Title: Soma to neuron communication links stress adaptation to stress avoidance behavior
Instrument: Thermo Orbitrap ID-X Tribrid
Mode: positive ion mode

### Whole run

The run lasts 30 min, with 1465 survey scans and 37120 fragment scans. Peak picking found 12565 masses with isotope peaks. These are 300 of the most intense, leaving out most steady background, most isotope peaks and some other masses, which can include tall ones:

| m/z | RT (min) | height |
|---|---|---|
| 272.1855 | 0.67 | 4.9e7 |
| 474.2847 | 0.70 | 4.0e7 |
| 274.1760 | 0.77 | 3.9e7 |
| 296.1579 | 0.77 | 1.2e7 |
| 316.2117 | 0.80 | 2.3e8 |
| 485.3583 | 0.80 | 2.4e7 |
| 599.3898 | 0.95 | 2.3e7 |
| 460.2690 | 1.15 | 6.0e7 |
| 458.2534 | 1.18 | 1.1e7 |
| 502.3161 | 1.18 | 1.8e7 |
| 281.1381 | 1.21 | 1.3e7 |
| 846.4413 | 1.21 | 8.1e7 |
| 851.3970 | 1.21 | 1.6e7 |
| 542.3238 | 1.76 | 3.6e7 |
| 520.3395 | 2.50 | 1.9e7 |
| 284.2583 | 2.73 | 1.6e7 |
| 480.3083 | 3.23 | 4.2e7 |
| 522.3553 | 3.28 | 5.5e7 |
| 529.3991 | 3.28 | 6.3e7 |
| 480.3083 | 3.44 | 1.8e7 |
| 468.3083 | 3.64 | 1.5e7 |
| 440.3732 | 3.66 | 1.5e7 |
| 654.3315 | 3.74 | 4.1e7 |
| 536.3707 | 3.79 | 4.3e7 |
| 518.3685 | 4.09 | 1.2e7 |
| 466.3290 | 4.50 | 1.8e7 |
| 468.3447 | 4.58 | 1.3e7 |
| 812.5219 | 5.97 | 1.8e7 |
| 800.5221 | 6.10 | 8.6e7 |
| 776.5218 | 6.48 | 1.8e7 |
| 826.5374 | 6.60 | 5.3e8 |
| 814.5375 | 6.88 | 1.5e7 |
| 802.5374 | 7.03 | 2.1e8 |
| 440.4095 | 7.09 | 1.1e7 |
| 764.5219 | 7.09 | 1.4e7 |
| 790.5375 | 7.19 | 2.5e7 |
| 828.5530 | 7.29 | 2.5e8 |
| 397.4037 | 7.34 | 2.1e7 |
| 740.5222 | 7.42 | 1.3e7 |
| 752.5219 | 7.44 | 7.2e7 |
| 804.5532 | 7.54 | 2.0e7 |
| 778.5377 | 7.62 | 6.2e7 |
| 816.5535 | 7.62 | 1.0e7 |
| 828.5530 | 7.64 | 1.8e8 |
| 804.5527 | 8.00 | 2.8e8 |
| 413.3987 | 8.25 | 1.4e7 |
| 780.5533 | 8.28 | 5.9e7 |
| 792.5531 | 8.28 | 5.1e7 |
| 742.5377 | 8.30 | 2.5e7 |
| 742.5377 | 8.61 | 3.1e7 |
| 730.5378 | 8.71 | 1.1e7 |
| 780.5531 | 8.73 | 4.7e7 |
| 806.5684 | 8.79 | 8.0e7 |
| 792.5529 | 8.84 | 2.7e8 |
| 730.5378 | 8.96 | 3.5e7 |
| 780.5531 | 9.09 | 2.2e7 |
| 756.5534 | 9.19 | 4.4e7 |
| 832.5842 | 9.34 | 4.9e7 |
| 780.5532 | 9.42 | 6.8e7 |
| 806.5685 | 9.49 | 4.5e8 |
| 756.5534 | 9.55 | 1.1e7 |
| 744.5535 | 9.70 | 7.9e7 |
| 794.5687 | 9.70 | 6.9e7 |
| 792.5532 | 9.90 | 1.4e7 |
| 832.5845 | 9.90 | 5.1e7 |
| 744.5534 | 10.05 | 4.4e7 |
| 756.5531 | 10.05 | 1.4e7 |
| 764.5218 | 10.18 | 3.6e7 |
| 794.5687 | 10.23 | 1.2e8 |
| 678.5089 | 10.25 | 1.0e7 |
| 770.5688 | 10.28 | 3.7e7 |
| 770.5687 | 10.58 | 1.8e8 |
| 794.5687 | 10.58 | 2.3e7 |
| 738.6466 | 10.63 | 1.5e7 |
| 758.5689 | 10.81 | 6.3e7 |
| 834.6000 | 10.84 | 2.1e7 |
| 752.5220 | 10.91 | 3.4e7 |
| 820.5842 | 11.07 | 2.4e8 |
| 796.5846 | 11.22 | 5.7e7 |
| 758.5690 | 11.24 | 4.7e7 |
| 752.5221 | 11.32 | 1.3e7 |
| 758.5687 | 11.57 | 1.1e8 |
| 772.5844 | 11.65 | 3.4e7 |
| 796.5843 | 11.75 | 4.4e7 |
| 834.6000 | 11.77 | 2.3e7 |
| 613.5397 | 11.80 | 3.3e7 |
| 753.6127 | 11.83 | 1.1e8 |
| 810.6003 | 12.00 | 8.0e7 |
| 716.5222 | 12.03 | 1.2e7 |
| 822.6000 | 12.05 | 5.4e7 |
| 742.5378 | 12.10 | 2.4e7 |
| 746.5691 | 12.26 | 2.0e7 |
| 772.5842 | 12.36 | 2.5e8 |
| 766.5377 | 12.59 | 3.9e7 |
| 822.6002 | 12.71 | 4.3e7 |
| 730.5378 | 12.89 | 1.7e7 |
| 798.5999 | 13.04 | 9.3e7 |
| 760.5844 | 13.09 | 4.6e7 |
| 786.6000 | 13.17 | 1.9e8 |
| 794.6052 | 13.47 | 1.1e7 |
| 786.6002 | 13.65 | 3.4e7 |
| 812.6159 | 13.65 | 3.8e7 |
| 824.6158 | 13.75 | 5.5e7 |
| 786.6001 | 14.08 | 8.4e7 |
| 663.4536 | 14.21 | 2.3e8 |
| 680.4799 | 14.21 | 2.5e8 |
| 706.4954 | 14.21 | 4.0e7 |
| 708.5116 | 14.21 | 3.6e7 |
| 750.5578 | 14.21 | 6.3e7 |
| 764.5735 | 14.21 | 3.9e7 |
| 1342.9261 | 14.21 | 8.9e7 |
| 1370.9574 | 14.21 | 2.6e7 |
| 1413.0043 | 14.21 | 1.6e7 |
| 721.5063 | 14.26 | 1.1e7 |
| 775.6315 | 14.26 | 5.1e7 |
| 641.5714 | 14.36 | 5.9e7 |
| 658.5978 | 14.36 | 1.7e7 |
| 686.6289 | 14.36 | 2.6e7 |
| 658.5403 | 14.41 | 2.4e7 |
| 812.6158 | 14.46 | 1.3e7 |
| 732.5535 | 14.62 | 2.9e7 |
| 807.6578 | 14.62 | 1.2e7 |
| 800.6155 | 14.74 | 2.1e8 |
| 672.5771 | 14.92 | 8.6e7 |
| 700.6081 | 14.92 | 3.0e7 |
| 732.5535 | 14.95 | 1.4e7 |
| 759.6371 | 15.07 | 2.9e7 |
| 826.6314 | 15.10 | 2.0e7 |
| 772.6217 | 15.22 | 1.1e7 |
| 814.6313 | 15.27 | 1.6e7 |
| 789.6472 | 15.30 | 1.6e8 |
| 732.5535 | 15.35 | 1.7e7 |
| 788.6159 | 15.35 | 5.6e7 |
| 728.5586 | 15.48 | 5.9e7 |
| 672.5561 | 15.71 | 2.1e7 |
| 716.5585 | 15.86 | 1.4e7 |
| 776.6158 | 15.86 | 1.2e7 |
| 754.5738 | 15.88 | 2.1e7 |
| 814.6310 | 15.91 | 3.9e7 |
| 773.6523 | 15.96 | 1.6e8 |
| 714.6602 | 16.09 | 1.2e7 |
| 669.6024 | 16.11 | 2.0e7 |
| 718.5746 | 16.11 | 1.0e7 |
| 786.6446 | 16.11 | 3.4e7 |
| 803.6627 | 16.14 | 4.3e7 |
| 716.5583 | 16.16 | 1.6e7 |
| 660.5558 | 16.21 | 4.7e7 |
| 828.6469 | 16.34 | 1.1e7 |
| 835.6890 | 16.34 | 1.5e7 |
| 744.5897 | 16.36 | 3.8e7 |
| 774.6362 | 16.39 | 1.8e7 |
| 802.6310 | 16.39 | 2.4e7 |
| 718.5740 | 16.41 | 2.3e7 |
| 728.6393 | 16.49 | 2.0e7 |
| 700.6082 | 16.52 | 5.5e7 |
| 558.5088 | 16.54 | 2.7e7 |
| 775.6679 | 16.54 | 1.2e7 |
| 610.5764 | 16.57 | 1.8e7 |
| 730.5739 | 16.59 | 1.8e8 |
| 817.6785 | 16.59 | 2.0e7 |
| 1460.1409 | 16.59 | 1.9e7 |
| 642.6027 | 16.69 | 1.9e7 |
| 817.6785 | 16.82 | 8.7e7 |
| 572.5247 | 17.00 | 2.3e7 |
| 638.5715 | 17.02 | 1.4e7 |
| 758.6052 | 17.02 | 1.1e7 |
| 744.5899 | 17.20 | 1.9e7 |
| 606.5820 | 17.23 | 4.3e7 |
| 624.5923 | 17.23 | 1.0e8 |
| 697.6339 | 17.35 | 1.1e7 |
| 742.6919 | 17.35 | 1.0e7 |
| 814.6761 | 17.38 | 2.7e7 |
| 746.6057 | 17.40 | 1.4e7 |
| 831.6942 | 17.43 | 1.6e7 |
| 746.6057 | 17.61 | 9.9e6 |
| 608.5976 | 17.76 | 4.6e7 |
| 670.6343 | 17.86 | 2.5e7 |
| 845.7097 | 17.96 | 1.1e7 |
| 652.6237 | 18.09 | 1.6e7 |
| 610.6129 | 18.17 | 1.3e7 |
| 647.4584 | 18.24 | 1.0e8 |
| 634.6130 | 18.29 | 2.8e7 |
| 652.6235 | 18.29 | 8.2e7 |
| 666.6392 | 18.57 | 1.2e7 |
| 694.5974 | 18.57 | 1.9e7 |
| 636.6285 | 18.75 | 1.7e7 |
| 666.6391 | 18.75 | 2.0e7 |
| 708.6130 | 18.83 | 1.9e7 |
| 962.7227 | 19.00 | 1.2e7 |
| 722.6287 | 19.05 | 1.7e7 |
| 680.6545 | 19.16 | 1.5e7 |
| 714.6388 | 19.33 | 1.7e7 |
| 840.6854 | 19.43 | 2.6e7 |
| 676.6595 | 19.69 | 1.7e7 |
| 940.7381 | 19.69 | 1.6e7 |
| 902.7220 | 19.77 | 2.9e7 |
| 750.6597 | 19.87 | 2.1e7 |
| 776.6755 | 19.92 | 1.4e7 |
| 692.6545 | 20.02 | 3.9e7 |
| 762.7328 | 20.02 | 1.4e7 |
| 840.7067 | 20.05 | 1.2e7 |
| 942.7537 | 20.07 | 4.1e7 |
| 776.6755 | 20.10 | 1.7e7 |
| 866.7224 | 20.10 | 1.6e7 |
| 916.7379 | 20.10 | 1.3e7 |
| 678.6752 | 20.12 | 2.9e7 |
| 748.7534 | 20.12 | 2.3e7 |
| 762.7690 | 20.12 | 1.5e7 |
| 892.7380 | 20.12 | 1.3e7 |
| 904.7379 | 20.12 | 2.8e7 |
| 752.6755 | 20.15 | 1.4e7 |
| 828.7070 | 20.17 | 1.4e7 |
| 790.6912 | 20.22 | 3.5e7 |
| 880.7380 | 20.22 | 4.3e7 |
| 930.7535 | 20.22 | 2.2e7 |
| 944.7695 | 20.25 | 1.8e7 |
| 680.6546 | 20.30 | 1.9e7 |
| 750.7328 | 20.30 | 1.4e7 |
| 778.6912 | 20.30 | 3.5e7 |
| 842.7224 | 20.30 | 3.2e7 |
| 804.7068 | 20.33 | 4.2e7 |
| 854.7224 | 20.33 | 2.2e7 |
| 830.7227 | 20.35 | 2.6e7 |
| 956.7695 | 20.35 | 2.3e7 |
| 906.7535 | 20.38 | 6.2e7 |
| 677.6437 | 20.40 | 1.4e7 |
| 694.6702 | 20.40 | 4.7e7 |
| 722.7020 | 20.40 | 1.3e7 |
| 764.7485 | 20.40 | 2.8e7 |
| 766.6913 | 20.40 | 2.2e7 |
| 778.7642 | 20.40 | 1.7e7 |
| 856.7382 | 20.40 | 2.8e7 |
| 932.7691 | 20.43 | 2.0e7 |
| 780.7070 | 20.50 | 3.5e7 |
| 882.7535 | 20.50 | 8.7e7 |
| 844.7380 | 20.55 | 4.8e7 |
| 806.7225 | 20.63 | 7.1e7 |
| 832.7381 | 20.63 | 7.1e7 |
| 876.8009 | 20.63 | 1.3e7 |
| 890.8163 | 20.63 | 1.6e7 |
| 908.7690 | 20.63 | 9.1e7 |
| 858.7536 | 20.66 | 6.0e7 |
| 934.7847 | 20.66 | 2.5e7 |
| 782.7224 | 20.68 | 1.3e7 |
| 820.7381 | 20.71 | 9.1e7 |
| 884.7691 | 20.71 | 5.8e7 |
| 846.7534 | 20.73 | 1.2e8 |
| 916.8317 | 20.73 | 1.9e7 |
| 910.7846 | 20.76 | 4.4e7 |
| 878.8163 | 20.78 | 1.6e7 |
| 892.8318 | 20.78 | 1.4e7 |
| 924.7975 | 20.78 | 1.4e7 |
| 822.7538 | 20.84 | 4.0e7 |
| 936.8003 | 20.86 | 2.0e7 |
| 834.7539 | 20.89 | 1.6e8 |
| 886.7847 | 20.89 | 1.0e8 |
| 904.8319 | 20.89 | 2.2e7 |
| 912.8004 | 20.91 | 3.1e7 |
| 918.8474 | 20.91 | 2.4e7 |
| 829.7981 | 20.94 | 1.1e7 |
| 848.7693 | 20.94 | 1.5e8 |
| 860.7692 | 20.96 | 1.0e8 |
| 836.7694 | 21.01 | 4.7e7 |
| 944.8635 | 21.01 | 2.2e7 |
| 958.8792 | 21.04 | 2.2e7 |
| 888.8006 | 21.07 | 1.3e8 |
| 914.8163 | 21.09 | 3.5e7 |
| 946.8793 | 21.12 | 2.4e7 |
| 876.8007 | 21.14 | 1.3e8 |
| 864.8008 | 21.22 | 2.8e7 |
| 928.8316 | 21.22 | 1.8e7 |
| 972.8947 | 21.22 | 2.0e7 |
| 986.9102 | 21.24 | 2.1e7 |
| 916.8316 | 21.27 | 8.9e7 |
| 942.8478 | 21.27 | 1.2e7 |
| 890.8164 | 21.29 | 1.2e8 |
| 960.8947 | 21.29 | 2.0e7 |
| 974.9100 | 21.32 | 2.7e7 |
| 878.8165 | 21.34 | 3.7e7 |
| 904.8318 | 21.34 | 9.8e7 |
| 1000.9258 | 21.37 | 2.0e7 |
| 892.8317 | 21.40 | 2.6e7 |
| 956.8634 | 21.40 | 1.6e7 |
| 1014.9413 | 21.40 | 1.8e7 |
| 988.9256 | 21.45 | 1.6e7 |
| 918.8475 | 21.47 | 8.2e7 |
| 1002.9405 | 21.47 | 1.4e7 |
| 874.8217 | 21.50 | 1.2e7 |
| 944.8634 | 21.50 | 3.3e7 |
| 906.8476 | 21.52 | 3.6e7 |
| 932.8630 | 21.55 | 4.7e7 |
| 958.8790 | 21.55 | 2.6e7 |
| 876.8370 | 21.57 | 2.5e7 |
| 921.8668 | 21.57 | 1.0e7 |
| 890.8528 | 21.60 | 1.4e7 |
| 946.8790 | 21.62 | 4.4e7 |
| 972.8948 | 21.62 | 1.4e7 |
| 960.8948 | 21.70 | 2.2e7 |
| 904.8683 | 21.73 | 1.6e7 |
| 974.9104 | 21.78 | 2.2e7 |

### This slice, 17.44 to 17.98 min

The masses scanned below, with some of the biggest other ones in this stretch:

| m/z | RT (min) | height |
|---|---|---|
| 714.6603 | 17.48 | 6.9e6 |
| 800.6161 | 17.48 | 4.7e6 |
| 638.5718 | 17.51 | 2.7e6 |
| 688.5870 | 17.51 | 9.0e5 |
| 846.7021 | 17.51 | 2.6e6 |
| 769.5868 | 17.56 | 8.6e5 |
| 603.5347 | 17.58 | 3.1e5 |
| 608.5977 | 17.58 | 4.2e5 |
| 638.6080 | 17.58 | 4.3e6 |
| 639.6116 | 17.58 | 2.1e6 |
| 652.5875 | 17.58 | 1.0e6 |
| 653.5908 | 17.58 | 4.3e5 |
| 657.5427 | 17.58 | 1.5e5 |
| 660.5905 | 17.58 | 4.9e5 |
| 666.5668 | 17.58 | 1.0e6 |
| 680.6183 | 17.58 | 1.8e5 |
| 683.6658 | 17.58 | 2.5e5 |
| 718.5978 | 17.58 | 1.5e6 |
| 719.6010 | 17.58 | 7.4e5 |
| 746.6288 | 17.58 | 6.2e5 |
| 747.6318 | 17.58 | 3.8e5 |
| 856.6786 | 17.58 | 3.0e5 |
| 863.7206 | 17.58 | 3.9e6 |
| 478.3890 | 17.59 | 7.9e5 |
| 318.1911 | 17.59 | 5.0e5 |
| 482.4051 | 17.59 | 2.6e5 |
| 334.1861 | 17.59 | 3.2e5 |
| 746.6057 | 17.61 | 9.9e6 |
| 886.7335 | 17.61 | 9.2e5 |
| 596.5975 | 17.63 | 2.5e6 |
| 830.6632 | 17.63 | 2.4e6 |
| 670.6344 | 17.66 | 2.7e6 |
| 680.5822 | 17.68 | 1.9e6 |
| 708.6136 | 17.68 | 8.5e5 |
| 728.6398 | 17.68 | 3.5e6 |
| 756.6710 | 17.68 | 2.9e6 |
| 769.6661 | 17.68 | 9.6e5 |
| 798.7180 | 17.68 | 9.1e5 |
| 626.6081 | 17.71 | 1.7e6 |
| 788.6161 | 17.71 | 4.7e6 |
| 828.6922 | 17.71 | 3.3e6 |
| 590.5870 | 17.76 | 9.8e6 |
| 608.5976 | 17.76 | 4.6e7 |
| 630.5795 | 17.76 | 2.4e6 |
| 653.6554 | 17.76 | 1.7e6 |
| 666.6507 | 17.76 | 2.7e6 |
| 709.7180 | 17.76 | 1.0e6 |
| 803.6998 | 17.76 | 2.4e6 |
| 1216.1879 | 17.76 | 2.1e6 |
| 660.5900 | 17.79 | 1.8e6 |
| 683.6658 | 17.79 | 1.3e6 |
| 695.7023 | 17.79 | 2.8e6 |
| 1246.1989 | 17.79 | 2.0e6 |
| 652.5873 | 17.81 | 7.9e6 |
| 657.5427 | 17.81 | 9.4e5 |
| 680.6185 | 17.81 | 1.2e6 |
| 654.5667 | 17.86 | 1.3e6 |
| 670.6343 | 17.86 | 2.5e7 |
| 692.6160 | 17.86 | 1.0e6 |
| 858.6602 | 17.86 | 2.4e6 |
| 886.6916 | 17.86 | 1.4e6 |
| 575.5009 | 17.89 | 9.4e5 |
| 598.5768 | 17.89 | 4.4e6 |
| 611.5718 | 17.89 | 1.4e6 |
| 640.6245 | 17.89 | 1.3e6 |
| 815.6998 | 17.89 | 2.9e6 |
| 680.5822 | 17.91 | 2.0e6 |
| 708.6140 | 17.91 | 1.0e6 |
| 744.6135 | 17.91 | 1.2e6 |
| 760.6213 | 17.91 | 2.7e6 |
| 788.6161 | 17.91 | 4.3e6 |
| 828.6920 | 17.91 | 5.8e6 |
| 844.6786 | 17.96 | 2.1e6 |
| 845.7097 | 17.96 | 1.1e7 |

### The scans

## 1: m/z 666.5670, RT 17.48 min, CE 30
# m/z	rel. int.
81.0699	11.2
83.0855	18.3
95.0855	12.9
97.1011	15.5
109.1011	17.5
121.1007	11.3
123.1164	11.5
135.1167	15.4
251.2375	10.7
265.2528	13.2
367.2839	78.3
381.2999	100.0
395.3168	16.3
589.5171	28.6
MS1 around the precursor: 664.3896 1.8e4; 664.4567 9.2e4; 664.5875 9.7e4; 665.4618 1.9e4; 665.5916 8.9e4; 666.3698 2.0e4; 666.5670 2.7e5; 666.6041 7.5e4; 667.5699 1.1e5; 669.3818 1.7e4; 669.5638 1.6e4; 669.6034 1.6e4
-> Ion C40H76NO6+, likely [M+NH4]+ of C40H72O6; structure open. Confidence 0.96.
Fragment ions:
589.5171 C38H69O4+ loss of C2H7NO2
381.2999 C23H41O4+
367.2839 C22H39O4+
265.2528 C18H33O+
135.1167 C10H15+
123.1164 C9H15+
121.1007 C9H13+
109.1011 C8H13+
97.1011 C7H13+
95.0855 C7H11+
83.0855 C6H11+
81.0699 C6H9+

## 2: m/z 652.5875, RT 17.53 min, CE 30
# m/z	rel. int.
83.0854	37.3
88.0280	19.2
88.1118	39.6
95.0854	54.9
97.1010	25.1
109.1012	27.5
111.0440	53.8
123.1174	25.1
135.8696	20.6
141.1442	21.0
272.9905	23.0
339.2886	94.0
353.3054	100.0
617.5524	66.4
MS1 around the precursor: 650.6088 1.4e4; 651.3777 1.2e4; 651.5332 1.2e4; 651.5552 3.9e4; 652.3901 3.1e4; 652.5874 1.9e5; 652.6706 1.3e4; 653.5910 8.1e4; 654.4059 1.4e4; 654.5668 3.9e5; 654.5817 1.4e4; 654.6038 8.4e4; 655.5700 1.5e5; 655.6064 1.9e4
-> The ion is C40H78NO5+. Confidence 1.00.
Fragment ions:
339.2886 C21H39O3+
123.1174 C9H15+
111.0440 C6H7O2+
109.1012 C8H13+
97.1010 C7H13+
95.0854 C7H11+
83.0854 C6H11+

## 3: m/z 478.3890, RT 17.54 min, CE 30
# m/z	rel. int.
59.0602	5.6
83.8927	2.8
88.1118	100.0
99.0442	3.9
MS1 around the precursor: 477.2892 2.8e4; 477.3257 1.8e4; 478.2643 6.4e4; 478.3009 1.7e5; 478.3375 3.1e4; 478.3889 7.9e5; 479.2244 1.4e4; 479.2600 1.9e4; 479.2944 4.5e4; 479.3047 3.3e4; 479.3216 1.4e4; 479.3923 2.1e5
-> Best ion formula, uncertain: C29H52NO4+. Confidence 0.76.
Fragment ions:
88.1118 C5H14N+

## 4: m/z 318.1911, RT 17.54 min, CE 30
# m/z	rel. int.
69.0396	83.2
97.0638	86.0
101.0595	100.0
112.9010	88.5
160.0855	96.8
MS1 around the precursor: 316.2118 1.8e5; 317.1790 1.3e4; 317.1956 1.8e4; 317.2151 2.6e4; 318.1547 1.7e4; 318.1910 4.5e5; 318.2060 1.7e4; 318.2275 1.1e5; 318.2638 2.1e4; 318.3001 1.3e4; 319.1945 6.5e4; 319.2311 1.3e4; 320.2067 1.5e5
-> Best ion formula, uncertain: C15H28NO6+. A better scan would help confirm this. Some main peaks are unassigned, so the spectrum may be mixed.

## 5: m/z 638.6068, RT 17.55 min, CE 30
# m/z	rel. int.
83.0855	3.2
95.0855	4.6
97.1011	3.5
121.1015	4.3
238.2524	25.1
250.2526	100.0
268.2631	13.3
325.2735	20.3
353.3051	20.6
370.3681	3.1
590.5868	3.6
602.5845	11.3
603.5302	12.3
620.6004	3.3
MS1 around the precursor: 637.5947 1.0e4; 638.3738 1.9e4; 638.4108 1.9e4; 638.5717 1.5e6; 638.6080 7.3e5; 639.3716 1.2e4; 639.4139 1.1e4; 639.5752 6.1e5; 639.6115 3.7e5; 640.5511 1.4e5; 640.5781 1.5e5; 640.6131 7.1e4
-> Likely the lipid Cer 40:1;O3 (C40H79NO4, [M+H]+). Confidence 0.84. The spectrum may be mixed.
Fragment ions:
602.5845 C40H76NO2+ loss of 2 H2O
353.3051 C22H41O3+
325.2735 C20H37O3+
268.2631 C17H34NO+
250.2526 C17H32N+
238.2524 C16H32N+
121.1015 C9H13+
95.0855 C7H11+

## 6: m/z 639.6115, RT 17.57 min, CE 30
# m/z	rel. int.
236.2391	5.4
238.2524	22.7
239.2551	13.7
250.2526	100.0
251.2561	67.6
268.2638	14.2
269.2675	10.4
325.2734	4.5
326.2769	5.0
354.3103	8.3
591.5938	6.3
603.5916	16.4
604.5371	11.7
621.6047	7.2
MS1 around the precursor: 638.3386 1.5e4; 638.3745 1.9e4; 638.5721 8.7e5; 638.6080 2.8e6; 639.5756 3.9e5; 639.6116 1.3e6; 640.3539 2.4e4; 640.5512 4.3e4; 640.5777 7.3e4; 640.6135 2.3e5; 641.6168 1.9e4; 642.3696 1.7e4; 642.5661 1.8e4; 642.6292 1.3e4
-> Likely the lipid Cer 40:1;O3 (C40H79NO4, [M+H]+). The selected precursor is its M+1 isotope peak. Confidence 0.82.

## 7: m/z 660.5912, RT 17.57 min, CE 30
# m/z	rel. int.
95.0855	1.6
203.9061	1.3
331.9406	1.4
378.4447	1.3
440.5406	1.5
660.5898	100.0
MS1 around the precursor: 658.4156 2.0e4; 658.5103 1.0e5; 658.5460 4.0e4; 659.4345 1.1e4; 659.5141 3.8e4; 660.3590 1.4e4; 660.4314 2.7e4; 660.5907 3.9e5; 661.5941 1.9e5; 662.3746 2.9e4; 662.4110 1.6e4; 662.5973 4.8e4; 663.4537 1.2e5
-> Elutes with scan 5, and the two masses fit one molecule, C40H79NO4, as [M+H]+ there and [M+Na]+ here. That would make the ion C40H79NNaO4+.

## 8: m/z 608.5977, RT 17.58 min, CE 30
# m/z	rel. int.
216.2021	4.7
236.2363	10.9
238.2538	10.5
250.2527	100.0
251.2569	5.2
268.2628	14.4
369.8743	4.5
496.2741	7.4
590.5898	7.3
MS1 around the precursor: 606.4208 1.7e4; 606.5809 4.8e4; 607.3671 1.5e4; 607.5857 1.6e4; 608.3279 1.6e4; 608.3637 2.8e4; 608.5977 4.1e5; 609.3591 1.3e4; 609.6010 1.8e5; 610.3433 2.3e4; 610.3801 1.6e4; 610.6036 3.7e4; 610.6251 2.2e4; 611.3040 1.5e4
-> Ion C39H78NO3+, likely [M+H]+ of C39H77NO3; structure open. Confidence 0.98. Class: Sphingolipids.
Fragment ions:
268.2628 C17H34NO+
250.2527 C17H32N+
236.2363 C16H30N+

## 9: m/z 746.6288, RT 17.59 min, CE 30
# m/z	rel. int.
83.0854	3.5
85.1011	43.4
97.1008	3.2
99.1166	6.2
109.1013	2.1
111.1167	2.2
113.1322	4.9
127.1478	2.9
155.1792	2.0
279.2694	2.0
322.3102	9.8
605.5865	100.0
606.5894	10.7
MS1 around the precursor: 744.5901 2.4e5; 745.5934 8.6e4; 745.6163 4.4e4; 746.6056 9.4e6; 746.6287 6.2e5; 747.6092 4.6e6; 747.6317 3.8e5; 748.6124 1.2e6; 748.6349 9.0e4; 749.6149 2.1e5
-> Candidate ion formulas, none certain: C46H84NO6+, score 0.90. Top candidate: [M+NH4]+ of C46H80O6. Assuming C46H84NO6+: fragment formulas: 605.5865 C40H77O3+, 322.3102 C21H40NO+, 113.1322 C8H17+, 99.1166 C7H15+, 85.1011 C6H13+. The spectrum may be mixed.

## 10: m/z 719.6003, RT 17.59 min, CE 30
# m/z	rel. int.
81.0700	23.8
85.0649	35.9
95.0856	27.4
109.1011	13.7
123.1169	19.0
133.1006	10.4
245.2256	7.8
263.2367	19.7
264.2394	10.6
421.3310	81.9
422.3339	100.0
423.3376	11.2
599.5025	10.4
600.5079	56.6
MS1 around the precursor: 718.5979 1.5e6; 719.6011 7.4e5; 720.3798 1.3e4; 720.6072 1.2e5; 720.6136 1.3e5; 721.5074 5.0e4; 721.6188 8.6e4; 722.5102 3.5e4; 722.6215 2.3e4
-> The ion is C44H80NO6+. The selected precursor is its M+1 isotope peak. Confidence 0.95.

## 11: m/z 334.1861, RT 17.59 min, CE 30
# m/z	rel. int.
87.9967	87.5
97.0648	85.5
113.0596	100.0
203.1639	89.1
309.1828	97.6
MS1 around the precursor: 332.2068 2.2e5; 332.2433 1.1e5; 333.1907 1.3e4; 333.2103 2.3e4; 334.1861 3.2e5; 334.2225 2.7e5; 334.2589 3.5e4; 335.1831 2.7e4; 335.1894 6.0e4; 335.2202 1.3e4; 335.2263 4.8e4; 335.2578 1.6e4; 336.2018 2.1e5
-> Ion C15H28NO7+, likely [M+NH4]+ of C15H24O7; structure open. A better scan would help confirm this. Confidence 0.75.
Fragment ions:
203.1639 C11H23O3+
113.0596 C6H9O2+
97.0648 C6H9O+

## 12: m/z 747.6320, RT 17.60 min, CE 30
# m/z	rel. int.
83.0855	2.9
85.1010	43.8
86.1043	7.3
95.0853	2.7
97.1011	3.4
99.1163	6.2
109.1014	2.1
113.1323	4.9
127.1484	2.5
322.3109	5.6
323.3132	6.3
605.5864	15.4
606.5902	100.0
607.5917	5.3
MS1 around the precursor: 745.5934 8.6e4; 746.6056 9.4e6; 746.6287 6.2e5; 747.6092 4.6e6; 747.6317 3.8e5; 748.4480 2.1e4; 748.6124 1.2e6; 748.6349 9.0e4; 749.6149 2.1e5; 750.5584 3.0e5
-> Fragments with one fitting formula: 99.1163 C7H15+, 85.1010 C6H13+. The spectrum may be mixed.

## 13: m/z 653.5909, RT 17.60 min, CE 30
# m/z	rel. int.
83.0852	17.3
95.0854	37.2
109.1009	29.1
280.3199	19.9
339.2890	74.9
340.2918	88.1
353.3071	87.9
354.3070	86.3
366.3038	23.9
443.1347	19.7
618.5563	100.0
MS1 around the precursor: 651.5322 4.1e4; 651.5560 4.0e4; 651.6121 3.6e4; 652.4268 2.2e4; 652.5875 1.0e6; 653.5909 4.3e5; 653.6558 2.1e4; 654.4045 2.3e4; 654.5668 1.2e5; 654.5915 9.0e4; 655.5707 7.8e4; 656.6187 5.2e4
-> A weak lead: Cer 40:2;O4, C40H77NO5, [M+H]+. The selected precursor is its M+1 isotope peak. Confidence 0.66.

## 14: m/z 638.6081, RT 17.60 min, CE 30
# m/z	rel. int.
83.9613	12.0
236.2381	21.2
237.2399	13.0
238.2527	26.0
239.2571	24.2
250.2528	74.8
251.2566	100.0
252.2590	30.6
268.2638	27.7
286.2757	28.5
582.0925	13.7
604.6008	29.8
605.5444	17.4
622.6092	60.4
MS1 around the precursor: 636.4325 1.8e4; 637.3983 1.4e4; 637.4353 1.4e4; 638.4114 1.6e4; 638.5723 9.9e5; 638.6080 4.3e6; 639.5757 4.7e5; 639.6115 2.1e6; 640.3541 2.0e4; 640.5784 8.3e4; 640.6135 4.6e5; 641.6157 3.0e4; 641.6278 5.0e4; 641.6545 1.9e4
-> The ion is C40H80NO4+. A better scan would help confirm this.

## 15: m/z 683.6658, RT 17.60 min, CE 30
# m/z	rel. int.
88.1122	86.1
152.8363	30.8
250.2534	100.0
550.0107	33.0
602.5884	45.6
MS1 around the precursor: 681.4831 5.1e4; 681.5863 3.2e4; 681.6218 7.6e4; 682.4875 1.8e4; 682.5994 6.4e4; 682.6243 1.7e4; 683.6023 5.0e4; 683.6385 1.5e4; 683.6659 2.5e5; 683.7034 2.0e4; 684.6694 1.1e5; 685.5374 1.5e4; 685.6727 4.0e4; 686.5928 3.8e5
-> Best ion formula, uncertain: C42H87N2O4+.

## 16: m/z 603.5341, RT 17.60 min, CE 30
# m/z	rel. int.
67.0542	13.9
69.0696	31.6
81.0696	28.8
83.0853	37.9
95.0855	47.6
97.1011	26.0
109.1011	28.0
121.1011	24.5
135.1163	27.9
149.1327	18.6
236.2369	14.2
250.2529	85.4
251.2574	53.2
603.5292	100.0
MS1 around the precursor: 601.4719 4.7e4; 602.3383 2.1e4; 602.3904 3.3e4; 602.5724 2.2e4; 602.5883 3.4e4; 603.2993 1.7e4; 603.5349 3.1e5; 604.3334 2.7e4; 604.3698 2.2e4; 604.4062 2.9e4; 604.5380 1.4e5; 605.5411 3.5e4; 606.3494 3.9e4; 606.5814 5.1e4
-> Fragments with one fitting formula: 135.1163 C10H15+, 121.1011 C9H13+, 109.1011 C8H13+, 97.1011 C7H13+, 95.0855 C7H11+, 83.0853 C6H11+, 81.0696 C6H9+, 69.0696 C5H9+, 67.0542 C5H7+.

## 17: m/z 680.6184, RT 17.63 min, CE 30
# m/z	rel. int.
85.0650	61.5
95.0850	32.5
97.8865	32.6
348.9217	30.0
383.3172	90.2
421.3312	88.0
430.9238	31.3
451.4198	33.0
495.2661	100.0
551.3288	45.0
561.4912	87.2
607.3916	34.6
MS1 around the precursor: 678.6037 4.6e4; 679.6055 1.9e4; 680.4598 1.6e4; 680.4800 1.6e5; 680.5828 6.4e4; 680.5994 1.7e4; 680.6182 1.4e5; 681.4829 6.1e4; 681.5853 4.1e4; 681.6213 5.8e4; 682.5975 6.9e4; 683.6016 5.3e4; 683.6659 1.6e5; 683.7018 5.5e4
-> Best ion formula, uncertain: C42H82NO5+. Some main peaks are unassigned, so the spectrum may be mixed. The spectrum may be mixed.

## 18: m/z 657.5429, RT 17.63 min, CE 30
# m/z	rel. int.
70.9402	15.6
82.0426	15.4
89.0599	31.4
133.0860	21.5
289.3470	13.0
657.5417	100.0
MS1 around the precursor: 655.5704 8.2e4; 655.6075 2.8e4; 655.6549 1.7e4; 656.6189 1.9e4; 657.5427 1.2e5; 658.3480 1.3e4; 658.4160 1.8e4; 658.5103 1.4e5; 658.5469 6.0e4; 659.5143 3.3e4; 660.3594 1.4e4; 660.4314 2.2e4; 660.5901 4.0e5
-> Best ion formula, uncertain: C40H74NaO5+.

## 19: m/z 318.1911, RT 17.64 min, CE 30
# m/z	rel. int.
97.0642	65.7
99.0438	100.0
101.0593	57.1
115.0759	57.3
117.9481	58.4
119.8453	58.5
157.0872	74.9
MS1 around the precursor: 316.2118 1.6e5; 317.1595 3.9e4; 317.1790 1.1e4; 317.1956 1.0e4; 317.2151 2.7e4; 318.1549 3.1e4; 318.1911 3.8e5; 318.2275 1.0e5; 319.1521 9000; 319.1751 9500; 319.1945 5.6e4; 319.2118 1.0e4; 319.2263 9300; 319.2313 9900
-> Ion C15H28NO6+, likely [M+NH4]+ of C15H24O6; structure open. Confidence 0.88.
Fragment ions:
115.0759 C6H11O2+
101.0593 C5H9O2+
99.0438 C5H7O2+
97.0642 C6H9O+

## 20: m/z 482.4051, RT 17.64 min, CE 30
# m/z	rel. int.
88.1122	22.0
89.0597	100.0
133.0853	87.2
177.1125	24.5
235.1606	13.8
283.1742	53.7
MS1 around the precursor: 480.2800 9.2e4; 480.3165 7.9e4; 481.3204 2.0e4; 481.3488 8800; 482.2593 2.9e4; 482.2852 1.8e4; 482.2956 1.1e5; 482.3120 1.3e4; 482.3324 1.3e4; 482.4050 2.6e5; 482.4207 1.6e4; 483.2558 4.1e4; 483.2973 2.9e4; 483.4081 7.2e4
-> The ion is C25H56NO7+. Confidence 0.98.
Fragment ions:
283.1742 C12H27O7+

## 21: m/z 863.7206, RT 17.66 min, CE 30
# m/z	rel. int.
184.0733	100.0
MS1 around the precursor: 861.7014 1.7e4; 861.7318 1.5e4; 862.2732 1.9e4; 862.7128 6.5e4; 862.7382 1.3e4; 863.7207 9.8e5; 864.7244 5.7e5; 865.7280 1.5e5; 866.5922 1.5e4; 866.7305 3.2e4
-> The ion is C48H100N2O8P+. Confidence 0.97.
Fragment ions:
184.0733 C5H15NO4P+

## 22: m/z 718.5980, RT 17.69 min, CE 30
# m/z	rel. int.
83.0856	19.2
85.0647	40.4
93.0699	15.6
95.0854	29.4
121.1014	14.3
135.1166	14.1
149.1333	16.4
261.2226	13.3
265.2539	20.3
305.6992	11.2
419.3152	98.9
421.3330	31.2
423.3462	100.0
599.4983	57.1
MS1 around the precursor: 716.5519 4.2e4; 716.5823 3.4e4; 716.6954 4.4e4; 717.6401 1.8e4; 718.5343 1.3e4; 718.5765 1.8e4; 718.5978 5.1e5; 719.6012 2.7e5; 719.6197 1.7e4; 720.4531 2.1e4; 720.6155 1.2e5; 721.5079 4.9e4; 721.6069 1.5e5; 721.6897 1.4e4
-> Best ion formula, uncertain: C44H80NO6+.
Fragment ions:
423.3462 C26H47O4+
419.3152 C26H43O4+
135.1166 C10H15+
121.1014 C9H13+
95.0854 C7H11+
93.0699 C7H9+
85.0647 C5H9O+
83.0856 C6H11+

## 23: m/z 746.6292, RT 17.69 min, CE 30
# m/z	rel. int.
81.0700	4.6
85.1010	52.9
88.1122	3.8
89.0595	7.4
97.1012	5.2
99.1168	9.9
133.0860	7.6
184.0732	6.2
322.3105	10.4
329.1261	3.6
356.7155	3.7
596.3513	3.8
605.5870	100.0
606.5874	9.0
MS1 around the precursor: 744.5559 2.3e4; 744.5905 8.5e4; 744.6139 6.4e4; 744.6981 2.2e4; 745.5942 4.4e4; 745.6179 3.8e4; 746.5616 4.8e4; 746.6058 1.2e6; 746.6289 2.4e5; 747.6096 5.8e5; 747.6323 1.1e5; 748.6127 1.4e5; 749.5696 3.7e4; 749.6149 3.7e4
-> Candidate ion formulas, none certain: C46H84NO6+, score 0.90. Top candidate: [M+NH4]+ of C46H80O6. Assuming C46H84NO6+: fragments: 605.5870 C40H77O3+, 322.3105 C21H40NO+, 99.1168 C7H15+, 97.1012 C7H13+, 85.1010 C6H13+, 81.0700 C6H9+. The spectrum may be mixed.

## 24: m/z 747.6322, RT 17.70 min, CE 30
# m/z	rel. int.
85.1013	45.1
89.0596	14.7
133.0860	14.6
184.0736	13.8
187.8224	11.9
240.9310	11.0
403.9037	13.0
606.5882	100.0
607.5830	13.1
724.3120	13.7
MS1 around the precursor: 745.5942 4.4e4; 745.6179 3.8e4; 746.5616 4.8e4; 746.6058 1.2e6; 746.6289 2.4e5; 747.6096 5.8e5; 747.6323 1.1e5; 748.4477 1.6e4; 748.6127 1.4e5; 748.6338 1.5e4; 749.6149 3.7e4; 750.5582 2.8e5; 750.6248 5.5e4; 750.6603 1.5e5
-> Fragments with one fitting formula: 133.0860 C6H13O3+, 89.0596 C4H9O2+, 85.1013 C6H13+. The spectrum may be mixed.

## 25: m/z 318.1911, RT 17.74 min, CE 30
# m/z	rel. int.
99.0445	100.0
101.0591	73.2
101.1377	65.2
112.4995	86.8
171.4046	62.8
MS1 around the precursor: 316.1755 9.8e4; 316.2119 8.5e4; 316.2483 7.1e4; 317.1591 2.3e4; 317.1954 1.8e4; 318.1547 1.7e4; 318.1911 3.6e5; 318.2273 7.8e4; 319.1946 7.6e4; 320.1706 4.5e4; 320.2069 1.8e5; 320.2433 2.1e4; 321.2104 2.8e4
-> Best ion formula, uncertain: C15H28NO6+. Some main peaks are unassigned, so the spectrum may be mixed.

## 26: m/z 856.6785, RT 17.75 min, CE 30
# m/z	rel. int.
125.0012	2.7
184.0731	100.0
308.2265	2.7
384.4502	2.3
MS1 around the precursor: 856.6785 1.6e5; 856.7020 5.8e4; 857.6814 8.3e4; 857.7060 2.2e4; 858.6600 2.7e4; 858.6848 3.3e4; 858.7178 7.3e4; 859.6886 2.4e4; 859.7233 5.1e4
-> Ion C49H95NO8P+, likely [M+H]+ of C49H94NO8P; structure open. Confidence 0.98.
Fragment ions:
184.0731 C5H15NO4P+

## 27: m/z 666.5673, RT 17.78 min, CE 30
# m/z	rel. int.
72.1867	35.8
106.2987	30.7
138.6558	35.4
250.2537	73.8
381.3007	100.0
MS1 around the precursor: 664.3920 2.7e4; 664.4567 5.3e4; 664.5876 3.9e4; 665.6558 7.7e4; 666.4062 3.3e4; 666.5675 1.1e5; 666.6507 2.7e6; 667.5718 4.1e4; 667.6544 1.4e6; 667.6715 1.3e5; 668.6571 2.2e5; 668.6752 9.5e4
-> The ion is C40H76NO6+. A better scan would help confirm this. The spectrum may be mixed.

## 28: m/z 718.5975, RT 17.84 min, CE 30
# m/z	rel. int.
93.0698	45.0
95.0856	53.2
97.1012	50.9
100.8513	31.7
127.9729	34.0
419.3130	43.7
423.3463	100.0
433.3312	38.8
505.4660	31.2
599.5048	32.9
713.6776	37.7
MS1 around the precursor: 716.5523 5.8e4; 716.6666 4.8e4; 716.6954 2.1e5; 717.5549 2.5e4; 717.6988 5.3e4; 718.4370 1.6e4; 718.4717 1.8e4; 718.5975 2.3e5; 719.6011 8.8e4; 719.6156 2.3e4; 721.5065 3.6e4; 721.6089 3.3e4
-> Best ion formula, uncertain: C44H80NO6+. A better scan would help confirm this. Confidence 0.77.
Fragment ions:
599.5048 C42H65NO+•
433.3312 C27H45O4+
423.3463 C26H47O4+
127.9729 C4O5+•
97.1012 C7H13+
95.0856 C7H11+
93.0698 C7H9+

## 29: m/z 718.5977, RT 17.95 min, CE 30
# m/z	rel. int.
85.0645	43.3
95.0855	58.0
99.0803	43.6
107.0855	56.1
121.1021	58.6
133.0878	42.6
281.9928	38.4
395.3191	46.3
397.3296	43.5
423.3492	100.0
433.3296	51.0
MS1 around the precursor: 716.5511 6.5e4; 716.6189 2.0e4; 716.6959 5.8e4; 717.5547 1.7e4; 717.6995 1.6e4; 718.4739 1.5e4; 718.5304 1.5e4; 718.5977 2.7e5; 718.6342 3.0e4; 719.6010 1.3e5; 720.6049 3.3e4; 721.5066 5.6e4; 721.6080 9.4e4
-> Best ion formula, uncertain: C44H80NO6+. Confidence 0.82.
Fragment ions:
433.3296 C27H45O4+
397.3296 C24H45O4+
107.0855 C8H11+
99.0803 C6H11O+
95.0855 C7H11+
85.0645 C5H9O+

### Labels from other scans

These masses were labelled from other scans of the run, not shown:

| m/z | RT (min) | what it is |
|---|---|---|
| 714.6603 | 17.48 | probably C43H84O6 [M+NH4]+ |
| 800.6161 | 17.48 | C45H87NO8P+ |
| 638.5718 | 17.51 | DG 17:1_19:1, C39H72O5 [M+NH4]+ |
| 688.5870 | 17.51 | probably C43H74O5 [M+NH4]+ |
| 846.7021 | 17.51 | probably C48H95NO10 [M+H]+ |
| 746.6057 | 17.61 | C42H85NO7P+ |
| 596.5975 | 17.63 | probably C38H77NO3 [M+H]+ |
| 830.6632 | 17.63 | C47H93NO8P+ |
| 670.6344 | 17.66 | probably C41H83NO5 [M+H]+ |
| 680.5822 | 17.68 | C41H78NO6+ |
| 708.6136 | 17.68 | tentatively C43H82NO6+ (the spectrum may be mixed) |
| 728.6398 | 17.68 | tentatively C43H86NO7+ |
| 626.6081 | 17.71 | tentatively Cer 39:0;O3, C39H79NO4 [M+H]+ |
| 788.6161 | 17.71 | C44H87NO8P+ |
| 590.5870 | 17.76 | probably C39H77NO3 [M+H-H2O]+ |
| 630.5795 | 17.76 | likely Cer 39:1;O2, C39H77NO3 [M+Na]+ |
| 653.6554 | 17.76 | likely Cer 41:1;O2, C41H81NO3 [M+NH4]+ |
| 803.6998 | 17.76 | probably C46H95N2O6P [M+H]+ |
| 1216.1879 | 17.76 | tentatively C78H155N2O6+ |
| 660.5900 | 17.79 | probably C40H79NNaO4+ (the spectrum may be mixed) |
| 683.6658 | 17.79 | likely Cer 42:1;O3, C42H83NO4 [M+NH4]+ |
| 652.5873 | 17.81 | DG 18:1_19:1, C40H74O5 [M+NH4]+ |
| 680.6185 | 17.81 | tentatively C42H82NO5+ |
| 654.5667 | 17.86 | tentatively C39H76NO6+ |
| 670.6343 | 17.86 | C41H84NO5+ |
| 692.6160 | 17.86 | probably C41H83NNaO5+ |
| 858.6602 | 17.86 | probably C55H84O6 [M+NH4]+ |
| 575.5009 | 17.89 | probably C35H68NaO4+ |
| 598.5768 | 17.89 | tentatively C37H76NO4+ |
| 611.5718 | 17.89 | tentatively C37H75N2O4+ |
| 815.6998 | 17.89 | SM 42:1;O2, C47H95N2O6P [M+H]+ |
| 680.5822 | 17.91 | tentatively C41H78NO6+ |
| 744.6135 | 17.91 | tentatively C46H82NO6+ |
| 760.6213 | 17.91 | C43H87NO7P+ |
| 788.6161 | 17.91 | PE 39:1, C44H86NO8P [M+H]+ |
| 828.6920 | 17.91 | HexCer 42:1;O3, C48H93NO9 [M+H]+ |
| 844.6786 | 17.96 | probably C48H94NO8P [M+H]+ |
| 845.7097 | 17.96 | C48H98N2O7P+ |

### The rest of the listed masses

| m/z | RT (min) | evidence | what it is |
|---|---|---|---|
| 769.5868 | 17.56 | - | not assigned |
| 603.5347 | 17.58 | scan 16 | not assigned |
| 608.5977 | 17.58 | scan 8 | probably C39H77NO3 [M+H]+ |
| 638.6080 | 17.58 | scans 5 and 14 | likely Cer 40:1;O3, C40H79NO4 [M+H]+ (the spectrum may be mixed) |
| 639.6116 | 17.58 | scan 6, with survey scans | probably an isotope peak of 638.6080 |
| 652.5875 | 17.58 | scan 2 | C40H78NO5+ |
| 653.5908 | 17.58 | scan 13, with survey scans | probably an isotope peak of 652.5875 |
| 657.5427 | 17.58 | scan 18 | tentatively C40H74NaO5+ |
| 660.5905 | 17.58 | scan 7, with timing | probably [M+Na]+ of the molecule that gives 638.6080 (likely Cer 40:1;O3) |
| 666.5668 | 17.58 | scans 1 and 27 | probably C40H72O6 [M+NH4]+ |
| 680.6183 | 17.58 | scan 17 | tentatively C42H82NO5+ (the spectrum may be mixed) |
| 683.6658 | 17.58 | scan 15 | tentatively C42H87N2O4+ |
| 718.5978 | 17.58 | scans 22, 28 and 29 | tentatively C44H80NO6+ |
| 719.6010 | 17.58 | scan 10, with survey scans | probably an isotope peak of 718.5978 |
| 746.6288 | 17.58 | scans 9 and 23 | not assigned |
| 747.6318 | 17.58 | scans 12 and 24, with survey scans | probably an isotope peak of 746.6288 |
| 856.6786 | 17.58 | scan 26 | probably C49H94NO8P [M+H]+ |
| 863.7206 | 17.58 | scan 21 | C48H100N2O8P+ |
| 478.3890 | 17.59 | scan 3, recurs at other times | tentatively C29H52NO4+ (perhaps background, or a peak's tail) |
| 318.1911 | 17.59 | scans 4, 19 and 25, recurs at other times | probably C15H24O6 [M+NH4]+ (perhaps background, or a peak's tail) |
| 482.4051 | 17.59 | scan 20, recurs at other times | C25H56NO7+ (perhaps background, or a peak's tail) |
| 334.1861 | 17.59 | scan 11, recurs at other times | probably C15H24O7 [M+NH4]+ (perhaps background, or a peak's tail) |
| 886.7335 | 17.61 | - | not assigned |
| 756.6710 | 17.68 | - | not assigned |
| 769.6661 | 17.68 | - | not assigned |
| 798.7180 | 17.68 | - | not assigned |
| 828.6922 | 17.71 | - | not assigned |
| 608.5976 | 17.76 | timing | probably [M+H]+ of the molecule that gives 630.5795 (likely Cer 39:1;O2) |
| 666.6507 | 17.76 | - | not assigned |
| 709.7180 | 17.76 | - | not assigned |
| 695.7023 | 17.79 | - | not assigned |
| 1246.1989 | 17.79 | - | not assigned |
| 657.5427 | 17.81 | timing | probably [M+Na]+ of the molecule that gives 652.5873 (DG 18:1_19:1) |
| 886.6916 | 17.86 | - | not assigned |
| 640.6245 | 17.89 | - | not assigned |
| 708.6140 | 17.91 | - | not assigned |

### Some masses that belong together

- At 17.58 min, 2 masses probably come from one molecule, likely Cer 40:1;O3 (C40H79NO4): 638.6080 [M+H]+ and 660.5905 [M+Na]+.
- At 17.76 min, 2 masses probably come from one molecule, likely Cer 39:1;O2 (C39H77NO3): 630.5795 [M+Na]+ and 608.5976 [M+H]+.
- At 17.81 min, 2 masses probably come from one molecule, DG 18:1_19:1 (C40H74O5): 652.5873 [M+NH4]+ and 657.5427 [M+Na]+.